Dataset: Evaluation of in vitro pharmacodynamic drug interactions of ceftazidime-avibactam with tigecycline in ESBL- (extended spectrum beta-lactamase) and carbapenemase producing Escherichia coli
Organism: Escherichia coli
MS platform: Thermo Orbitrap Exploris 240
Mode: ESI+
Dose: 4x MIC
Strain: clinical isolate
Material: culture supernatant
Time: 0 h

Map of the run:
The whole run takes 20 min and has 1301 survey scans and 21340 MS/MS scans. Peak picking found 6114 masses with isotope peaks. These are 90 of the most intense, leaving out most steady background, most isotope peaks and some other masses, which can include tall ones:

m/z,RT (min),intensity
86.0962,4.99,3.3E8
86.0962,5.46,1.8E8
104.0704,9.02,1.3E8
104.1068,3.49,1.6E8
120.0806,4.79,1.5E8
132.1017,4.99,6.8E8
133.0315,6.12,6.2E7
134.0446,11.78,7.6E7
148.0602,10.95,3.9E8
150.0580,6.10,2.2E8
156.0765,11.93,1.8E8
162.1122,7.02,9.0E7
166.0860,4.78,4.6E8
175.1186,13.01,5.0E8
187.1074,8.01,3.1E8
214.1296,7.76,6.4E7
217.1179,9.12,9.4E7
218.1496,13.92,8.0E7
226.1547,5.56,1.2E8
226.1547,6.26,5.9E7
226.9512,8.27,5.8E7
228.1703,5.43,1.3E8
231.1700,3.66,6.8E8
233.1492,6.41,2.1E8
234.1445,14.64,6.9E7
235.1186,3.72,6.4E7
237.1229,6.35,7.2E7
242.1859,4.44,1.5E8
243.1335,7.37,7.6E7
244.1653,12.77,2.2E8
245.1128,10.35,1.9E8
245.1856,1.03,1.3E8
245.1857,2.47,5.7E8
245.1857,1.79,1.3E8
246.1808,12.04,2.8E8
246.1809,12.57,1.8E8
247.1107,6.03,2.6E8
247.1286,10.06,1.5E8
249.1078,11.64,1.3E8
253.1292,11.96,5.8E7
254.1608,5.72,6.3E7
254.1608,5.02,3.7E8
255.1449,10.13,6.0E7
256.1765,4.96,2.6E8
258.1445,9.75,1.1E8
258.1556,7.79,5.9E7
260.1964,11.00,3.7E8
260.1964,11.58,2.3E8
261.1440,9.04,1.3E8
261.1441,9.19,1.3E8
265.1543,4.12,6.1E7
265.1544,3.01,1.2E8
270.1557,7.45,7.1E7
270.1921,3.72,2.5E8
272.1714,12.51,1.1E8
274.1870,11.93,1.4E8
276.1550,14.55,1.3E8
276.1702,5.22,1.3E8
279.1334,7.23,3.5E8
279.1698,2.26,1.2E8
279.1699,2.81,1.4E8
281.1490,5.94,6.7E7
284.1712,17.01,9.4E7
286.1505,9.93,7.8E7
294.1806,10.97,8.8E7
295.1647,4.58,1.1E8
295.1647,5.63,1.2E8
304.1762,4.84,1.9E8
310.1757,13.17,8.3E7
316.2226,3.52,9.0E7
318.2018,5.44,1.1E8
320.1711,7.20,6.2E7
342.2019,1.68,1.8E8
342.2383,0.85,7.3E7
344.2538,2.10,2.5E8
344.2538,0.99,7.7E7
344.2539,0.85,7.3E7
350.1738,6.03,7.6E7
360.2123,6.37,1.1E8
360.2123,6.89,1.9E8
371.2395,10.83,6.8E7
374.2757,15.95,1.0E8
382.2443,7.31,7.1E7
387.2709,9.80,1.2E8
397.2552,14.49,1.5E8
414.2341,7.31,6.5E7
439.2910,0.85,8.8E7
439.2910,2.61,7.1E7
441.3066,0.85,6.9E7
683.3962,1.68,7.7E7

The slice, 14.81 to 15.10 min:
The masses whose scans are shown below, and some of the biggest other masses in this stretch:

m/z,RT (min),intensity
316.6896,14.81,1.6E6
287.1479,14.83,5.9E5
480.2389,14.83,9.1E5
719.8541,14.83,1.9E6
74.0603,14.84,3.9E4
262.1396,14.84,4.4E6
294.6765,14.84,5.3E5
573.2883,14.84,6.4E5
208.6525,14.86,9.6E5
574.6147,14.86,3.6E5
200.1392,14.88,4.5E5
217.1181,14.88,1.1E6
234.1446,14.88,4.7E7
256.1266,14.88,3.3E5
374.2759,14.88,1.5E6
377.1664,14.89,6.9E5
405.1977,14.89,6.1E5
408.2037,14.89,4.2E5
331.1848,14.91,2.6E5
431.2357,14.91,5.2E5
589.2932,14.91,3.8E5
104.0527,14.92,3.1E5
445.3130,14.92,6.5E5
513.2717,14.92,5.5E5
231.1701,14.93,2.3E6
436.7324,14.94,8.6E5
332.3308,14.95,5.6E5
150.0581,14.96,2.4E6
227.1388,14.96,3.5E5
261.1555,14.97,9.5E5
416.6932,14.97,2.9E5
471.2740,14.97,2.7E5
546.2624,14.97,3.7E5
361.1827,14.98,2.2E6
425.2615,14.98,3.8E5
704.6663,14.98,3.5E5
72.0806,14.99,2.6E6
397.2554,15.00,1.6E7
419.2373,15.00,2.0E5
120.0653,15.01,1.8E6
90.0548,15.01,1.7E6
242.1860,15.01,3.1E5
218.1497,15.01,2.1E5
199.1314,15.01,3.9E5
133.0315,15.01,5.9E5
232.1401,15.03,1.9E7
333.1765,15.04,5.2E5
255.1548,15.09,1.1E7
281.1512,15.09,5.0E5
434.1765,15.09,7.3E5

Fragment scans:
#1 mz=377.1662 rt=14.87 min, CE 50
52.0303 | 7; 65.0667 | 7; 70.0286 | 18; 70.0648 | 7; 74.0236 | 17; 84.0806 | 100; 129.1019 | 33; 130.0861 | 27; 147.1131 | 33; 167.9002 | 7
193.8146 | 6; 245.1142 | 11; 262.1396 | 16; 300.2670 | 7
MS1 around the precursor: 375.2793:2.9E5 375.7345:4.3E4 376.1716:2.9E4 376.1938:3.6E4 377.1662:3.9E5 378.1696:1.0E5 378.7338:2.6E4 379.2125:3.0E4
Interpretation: Likely formula C14H24N4O8 ([M+H]+, ion C14H25N4O8+).
Fragment ions:
- 70.0286 C3H4NO+
- 70.0648 C4H8N+
- 74.0236 C2H4NO2+
- 84.0806 C5H10N+
- 129.1019 C6H13N2O+
- 130.0861 C6H12NO2+
- 147.1131 C6H15N2O2+
- 262.1396 C10H20N3O5+ loss of C4H5NO3

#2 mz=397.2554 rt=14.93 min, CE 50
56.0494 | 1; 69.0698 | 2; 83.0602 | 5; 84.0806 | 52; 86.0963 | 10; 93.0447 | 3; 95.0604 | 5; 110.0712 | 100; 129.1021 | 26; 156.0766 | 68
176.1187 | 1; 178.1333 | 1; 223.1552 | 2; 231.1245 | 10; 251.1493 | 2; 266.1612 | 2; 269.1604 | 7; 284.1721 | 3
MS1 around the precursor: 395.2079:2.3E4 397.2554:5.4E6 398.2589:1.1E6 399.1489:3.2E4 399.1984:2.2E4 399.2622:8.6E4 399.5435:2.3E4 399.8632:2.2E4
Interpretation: Tentatively CC(C)CC(NC(=O)C(Cc1cnc[nH]1)NC(=O)C(N)CCCCN)C(=O)O or a related isomer (C18H32N6O4, [M+H]+).
Fragment ions:
- 83.0602 C4H7N2+
- 84.0806 C5H10N+
- 86.0963 C5H12N+
- 95.0604 C5H7N2+
- 110.0712 C5H8N3+
- 129.1021 C6H13N2O+
- 156.0766 C6H10N3O2+
- 231.1245 C14H17NO2+•
- 269.1604 C12H21N4O3+ loss of C6H12N2O

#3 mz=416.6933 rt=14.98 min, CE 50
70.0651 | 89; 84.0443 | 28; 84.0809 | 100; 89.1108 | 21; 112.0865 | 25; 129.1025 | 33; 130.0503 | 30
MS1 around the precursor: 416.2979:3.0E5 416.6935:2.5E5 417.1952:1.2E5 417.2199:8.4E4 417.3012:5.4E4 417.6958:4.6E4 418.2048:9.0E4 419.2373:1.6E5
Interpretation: Fragments with one fitting formula: 129.1025 C6H13N2O+, 112.0865 C5H10N3+, 84.0809 C5H10N+, 84.0443 C4H6NO+, 70.0651 C4H8N+. Formula: undetermined. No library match. The spectrum may be mixed.

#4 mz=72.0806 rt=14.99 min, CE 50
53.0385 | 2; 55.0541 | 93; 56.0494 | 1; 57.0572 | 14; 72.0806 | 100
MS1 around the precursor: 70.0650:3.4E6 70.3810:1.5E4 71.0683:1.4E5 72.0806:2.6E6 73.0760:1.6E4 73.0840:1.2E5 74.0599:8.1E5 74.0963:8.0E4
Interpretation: Composition C4H10N+; not identified further. Possibly formed in the source.
Fragment ions:
- 55.0541 C4H7+ loss of NH3
- 72.0806 C4H10N+ (precursor)

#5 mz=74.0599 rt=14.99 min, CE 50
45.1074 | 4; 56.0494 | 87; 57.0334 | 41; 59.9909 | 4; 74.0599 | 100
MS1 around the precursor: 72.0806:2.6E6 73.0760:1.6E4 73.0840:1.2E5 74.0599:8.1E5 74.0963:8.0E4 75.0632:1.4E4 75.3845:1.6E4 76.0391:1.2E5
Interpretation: Likely formula C3H7NO ([M+H]+, ion C3H8NO+).
Fragment ions:
- 56.0494 C3H6N+ loss of H2O
- 57.0334 C3H5O+ loss of NH3
- 74.0599 C3H8NO+ (precursor)
Candidates for C3H7NO [M+H]+, with the chance of each:
- Aminoacetone, CC(=O)CN (37%)
- Propanamide, CCC(N)=O (8%)
- other (55%)

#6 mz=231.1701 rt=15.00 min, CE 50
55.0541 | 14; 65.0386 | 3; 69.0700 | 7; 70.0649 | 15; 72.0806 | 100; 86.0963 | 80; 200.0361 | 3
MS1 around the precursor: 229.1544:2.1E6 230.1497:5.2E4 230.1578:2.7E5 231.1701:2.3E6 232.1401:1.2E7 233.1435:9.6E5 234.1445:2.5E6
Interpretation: Tentatively ValylIsoleucine, CCC(C)C(NC(=O)C(N)C(C)C)C(=O)O or a related isomer (C11H22N2O3, [M+H]+).
Fragment ions:
- 55.0541 C4H7+ loss of C7H16N2O3
- 69.0700 C5H9+ loss of C6H14N2O3
- 70.0649 C4H8N+ loss of C7H15NO3
- 72.0806 C4H10N+ loss of C7H13NO3
- 86.0963 C5H12N+ loss of C6H11NO3

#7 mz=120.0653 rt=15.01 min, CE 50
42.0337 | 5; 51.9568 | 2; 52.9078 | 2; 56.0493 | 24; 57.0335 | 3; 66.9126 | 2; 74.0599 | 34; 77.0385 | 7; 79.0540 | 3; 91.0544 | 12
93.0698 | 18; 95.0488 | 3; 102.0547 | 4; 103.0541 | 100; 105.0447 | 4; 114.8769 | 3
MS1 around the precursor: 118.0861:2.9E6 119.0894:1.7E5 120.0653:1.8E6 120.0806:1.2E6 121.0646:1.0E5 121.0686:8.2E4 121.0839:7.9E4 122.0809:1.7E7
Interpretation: Composition C4H10NO3+; not identified further.

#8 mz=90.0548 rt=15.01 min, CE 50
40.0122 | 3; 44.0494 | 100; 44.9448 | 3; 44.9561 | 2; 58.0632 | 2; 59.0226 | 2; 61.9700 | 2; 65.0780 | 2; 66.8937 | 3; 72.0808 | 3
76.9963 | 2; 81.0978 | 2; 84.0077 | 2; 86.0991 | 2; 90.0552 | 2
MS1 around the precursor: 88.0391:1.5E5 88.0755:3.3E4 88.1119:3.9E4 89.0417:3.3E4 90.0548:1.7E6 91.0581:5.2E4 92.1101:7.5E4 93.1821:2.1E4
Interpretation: Likely formula C3H7NO2 ([M+H]+, ion C3H8NO2+). A better scan would help confirm this.
Fragment ions:
- 44.0494 C2H6N+ loss of CH2O2
- 90.0552 C3H8NO2+ (precursor)
Candidates for C3H7NO2 [M+H]+, with the chance of each:
- Sarcosine, CNCC(=O)O (33%)
- other (67%)

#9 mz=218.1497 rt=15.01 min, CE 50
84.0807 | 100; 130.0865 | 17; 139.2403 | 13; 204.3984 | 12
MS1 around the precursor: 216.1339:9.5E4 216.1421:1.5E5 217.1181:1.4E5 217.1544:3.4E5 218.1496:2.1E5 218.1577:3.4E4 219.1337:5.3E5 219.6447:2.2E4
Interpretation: Composition C9H20N3O3+; not identified further.
Fragment ions:
- 84.0807 C5H10N+ loss of C4H10N2O3
- 130.0865 C6H12NO2+ loss of C3H8N2O

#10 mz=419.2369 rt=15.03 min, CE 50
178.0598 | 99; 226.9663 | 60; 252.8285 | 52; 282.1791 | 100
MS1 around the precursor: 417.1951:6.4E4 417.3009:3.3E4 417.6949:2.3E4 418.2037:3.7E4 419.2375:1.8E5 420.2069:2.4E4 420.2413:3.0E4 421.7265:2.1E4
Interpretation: Appears at about the same time as scan 2, and the two masses fit one molecule, C18H32N6O4, as [M+H]+ there and [M+Na]+ here. That would make the ion C18H32N6NaO4+.
Fragment ions:
- 282.1791 C12H25N3NaO3+ loss of C6H7N3O
Candidates for C18H32N6O4 [M+Na]+, with the chance of each:
- CNCCCCC(NC(=O)C(N)C(C)C)C(=O)NC(Cc1cnc[nH]1)C(=O)O (in silico) (7%)
- CC(C)CC(NC(=O)C(N)CCCCN)C(=O)NC(Cc1cnc[nH]1)C(=O)O (4%)
- other (89%)

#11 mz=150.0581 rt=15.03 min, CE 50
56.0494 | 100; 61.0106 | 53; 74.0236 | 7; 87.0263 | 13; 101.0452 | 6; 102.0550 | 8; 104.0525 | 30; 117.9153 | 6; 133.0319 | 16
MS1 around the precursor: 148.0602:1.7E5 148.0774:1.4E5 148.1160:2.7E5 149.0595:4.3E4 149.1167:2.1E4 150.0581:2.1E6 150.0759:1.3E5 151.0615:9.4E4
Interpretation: C5H11NO2S, seen as [M+H]+. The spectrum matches Methionine, CSCCC(N)C(=O)O (MSI level 2).
Fragment ions:
- 56.0494 C3H6N+ loss of C2H6O2S
- 61.0106 C2H5S+ loss of C3H7NO2
- 74.0236 C2H4NO2+ loss of C3H8S
- 87.0263 C4H7S+ loss of CH5NO2
- 102.0550 C4H8NO2+ loss of CH4S
- 104.0525 C4H10NS+ loss of CH2O2
- 133.0319 C5H9O2S+ loss of NH3

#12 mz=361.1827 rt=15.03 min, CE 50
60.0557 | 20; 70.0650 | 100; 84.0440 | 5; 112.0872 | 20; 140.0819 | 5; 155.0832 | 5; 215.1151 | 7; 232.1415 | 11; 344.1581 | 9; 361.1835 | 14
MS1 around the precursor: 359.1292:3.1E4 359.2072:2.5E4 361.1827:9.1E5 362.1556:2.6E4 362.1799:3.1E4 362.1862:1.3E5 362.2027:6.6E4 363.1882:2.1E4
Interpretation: Likely formula C13H24N6O6 ([M+H]+, ion C13H25N6O6+).
Fragment ions:
- 70.0650 C4H8N+
- 84.0440 C4H6NO+
- 112.0872 C5H10N3+
- 140.0819 C6H10N3O+
- 361.1835 C13H25N6O6+ (precursor)
Candidates for C13H24N6O6 [M+H]+, with the chance of each:
- Arg-Gly-Glu, NC(N)=NCCCC(N)C(=O)NCC(=O)NC(CCC(=O)O)C(=O)O (49%)
- other (51%)

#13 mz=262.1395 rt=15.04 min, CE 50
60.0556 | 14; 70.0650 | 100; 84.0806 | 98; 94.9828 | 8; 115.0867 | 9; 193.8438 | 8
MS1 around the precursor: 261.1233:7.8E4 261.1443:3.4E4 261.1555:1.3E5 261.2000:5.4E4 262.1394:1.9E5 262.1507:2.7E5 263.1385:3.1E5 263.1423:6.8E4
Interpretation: Fragments with one fitting formula: 115.0867 C5H11N2O+, 84.0806 C5H10N+, 70.0650 C4H8N+. Formula: undetermined. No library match. The spectrum may be mixed.

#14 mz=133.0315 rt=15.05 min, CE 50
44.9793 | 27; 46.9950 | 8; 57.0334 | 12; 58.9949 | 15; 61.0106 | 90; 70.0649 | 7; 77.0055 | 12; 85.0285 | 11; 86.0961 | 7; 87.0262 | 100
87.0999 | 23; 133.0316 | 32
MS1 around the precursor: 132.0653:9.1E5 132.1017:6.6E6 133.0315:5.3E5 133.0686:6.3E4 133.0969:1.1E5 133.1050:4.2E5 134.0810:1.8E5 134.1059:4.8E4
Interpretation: Likely formula C5H8O2S ([M+H]+, ion C5H9O2S+). The spectrum may be mixed.
Fragment ions:
- 44.9793 CHS+ loss of C4H8O2
- 46.9950 CH3S+ loss of C4H6O2
- 57.0334 C3H5O+ loss of C2H4OS
- 58.9949 C2H3S+ loss of C3H6O2
- 61.0106 C2H5S+ loss of C3H4O2
- 77.0055 C2H5OS+ loss of C3H4O
- 85.0285 C4H5O2+ loss of CH4S
- 87.0262 C4H7S+ loss of CH2O2
- 133.0316 C5H9O2S+ (precursor)
Candidates for C5H8O2S [M+H]+, with the chance of each:
- 3-methylsulfanyloxolan-2-one, CSC1CCOC1=O (19%)
- other (81%)

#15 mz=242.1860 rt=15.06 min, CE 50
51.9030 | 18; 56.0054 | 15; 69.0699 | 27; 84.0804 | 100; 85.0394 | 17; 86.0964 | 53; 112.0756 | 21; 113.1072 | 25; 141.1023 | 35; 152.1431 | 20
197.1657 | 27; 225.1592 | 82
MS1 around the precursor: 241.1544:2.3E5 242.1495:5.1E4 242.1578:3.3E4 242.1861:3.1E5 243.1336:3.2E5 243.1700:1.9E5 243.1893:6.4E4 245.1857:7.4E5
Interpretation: Likely formula C12H23N3O2 ([M+H]+, ion C12H24N3O2+).
Fragment ions:
- 69.0699 C5H9+ loss of C7H15N3O2
- 84.0804 C5H10N+ loss of C7H14N2O2
- 85.0394 C3H5N2O+ loss of C9H19NO
- 86.0964 C5H12N+ loss of C7H12N2O2
- 112.0756 C6H10NO+ loss of C6H14N2O
- 113.1072 C6H13N2+ loss of C6H11NO2
- 141.1023 C7H13N2O+ loss of C5H11NO
- 152.1431 C10H18N+ loss of C2H6N2O2
- 225.1592 C12H21N2O2+ loss of NH3
Candidates for C12H23N3O2 [M+H]+, with the chance of each:
- 3-(4-aminobutyl)-6-(2-methylpropyl)piperazine-2,5-dione, CC(C)CC1NC(=O)C(CCCCN)NC1=O (34%)
- 3-(4-aminobutyl)-6-[(2S)-butan-2-yl]piperazine-2,5-dione, CCC(C)C1NC(=O)C(CCCCN)NC1=O (in silico) (12%)
- other (54%)

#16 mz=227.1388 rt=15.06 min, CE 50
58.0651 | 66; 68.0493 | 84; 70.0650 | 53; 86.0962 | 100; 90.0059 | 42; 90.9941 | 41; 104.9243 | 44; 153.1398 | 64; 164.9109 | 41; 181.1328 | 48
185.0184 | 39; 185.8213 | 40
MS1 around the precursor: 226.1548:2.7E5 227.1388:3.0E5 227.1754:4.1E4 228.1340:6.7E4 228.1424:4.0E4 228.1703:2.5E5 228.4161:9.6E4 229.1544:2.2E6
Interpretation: Composition C11H19N2O3+; not identified further.
Fragment ions:
- 58.0651 C3H8N+ loss of C8H11NO3
- 68.0493 C4H6N+ loss of C7H13NO3
- 70.0650 C4H8N+ loss of C7H11NO3
- 86.0962 C5H12N+ loss of C6H7NO3
- 181.1328 C10H17N2O+ loss of CH2O2
Candidates for C11H18N2O3 [M+H]+, with the chance of each:
- CC(C)CC1NC(=O)C2C(O)CCN2C1=O (14%)
- CCC(C)C1NC(=O)C2C(O)CCN2C1=O (8%)
- cyclo(L-Leu-L-4-Hyp), CC(C)CC1NC(=O)C2CC(O)CN2C1=O (7%)
- CC(C)CC1N=C(O)C2CCC(O)N2C1=O (6%)
- CCC(C)C1NC(=O)C2CCC(O)N2C1=O (5%)
- other (60%)

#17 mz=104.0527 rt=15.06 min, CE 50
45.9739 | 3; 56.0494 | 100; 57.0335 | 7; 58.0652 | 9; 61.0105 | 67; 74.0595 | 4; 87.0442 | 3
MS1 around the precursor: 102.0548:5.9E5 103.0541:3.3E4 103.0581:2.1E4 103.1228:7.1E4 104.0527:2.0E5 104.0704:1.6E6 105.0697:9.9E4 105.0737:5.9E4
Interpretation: Composition C4H10NS+; not identified further. Possibly formed in the source.
Fragment ions:
- 56.0494 C3H6N+ loss of CH4S
- 58.0652 C3H8N+ loss of CH2S
- 61.0105 C2H5S+ loss of C2H5N

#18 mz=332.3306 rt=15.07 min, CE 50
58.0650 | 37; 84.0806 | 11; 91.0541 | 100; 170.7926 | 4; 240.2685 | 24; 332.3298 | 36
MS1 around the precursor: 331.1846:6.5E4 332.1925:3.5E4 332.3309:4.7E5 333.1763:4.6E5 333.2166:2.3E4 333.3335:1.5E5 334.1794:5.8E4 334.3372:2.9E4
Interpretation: Composition C23H42N+; not identified further.
Fragment ions:
- 58.0650 C3H8N+
- 84.0806 C5H10N+
- 91.0541 C7H7+
- 240.2685 C16H34N+ loss of C7H8
- 332.3298 C23H42N+ (precursor)

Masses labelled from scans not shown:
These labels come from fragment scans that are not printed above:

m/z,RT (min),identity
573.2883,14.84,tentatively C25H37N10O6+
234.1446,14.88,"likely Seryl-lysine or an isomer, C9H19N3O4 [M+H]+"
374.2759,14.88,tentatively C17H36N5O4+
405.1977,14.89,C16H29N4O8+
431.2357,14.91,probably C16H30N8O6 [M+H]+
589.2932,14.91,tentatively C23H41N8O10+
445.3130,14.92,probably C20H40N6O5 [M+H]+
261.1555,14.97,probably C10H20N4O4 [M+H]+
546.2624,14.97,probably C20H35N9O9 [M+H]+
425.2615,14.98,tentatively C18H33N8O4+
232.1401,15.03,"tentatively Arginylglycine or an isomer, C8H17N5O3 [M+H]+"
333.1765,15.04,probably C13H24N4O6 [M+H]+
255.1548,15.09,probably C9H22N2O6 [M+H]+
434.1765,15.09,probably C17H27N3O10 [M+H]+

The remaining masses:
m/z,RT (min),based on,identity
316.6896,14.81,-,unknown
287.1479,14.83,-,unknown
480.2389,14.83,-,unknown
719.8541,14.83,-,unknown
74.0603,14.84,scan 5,probably C3H7NO [M+H]+
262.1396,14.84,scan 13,unknown
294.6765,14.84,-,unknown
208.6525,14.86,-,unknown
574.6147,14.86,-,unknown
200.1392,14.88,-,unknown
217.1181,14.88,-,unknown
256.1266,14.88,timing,probably [M+Na]+ of the molecule that gives 234.1446 (likely Seryl-lysine or an isomer)
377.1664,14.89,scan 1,probably C14H24N4O8 [M+H]+
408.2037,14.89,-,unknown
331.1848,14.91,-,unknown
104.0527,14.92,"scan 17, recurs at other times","C4H10NS+ (perhaps background, or a peak's tail)"
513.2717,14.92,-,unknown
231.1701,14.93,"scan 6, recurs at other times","tentatively ValylIsoleucine or an isomer, C11H22N2O3 [M+H]+ (perhaps background, or a peak's tail)"
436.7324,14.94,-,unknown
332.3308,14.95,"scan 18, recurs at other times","C23H42N+ (perhaps background, or a peak's tail)"
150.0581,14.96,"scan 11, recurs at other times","putatively Methionine, C5H11NO2S [M+H]+ (perhaps background, or a peak's tail)"
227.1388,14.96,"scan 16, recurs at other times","C11H19N2O3+ (perhaps background, or a peak's tail)"
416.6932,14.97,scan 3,unknown
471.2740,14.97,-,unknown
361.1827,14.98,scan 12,probably C13H24N6O6 [M+H]+
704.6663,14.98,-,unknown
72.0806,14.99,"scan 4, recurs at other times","C4H10N+ (perhaps background, or a peak's tail)"
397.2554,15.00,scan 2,"tentatively CC(C)CC(NC(=O)C(Cc1cnc[nH]1)NC(=O)C(N)CCCCN)C(=O)O or an isomer, C18H32N6O4 [M+H]+"
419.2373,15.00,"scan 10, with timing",probably [M+Na]+ of the molecule that gives 397.2554 (C18H32N6O4)
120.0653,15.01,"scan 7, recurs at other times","probably C4H10NO3+ (perhaps background, or a peak's tail)"
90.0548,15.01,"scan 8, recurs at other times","probably C3H7NO2 [M+H]+ (perhaps background, or a peak's tail)"
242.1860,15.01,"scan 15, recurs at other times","probably C12H23N3O2 [M+H]+ (perhaps background, or a peak's tail)"
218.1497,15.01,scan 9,C9H20N3O3+
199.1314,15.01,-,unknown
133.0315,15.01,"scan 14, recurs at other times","probably C5H8O2S [M+H]+ (the spectrum may be mixed) (perhaps background, or a peak's tail)"
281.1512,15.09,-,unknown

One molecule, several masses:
- At 14.88 min, 2 masses probably come from one molecule, likely Seryl-lysine or an isomer (C9H19N3O4): 234.1446 [M+H]+ and 256.1266 [M+Na]+.
- At 15.00 min, 2 masses probably come from one molecule, tentatively CC(C)CC(NC(=O)C(Cc1cnc[nH]1)NC(=O)C(N)CCCCN)C(=O)O or an isomer (C18H32N6O4): 397.2554 [M+H]+ and 419.2373 [M+Na]+.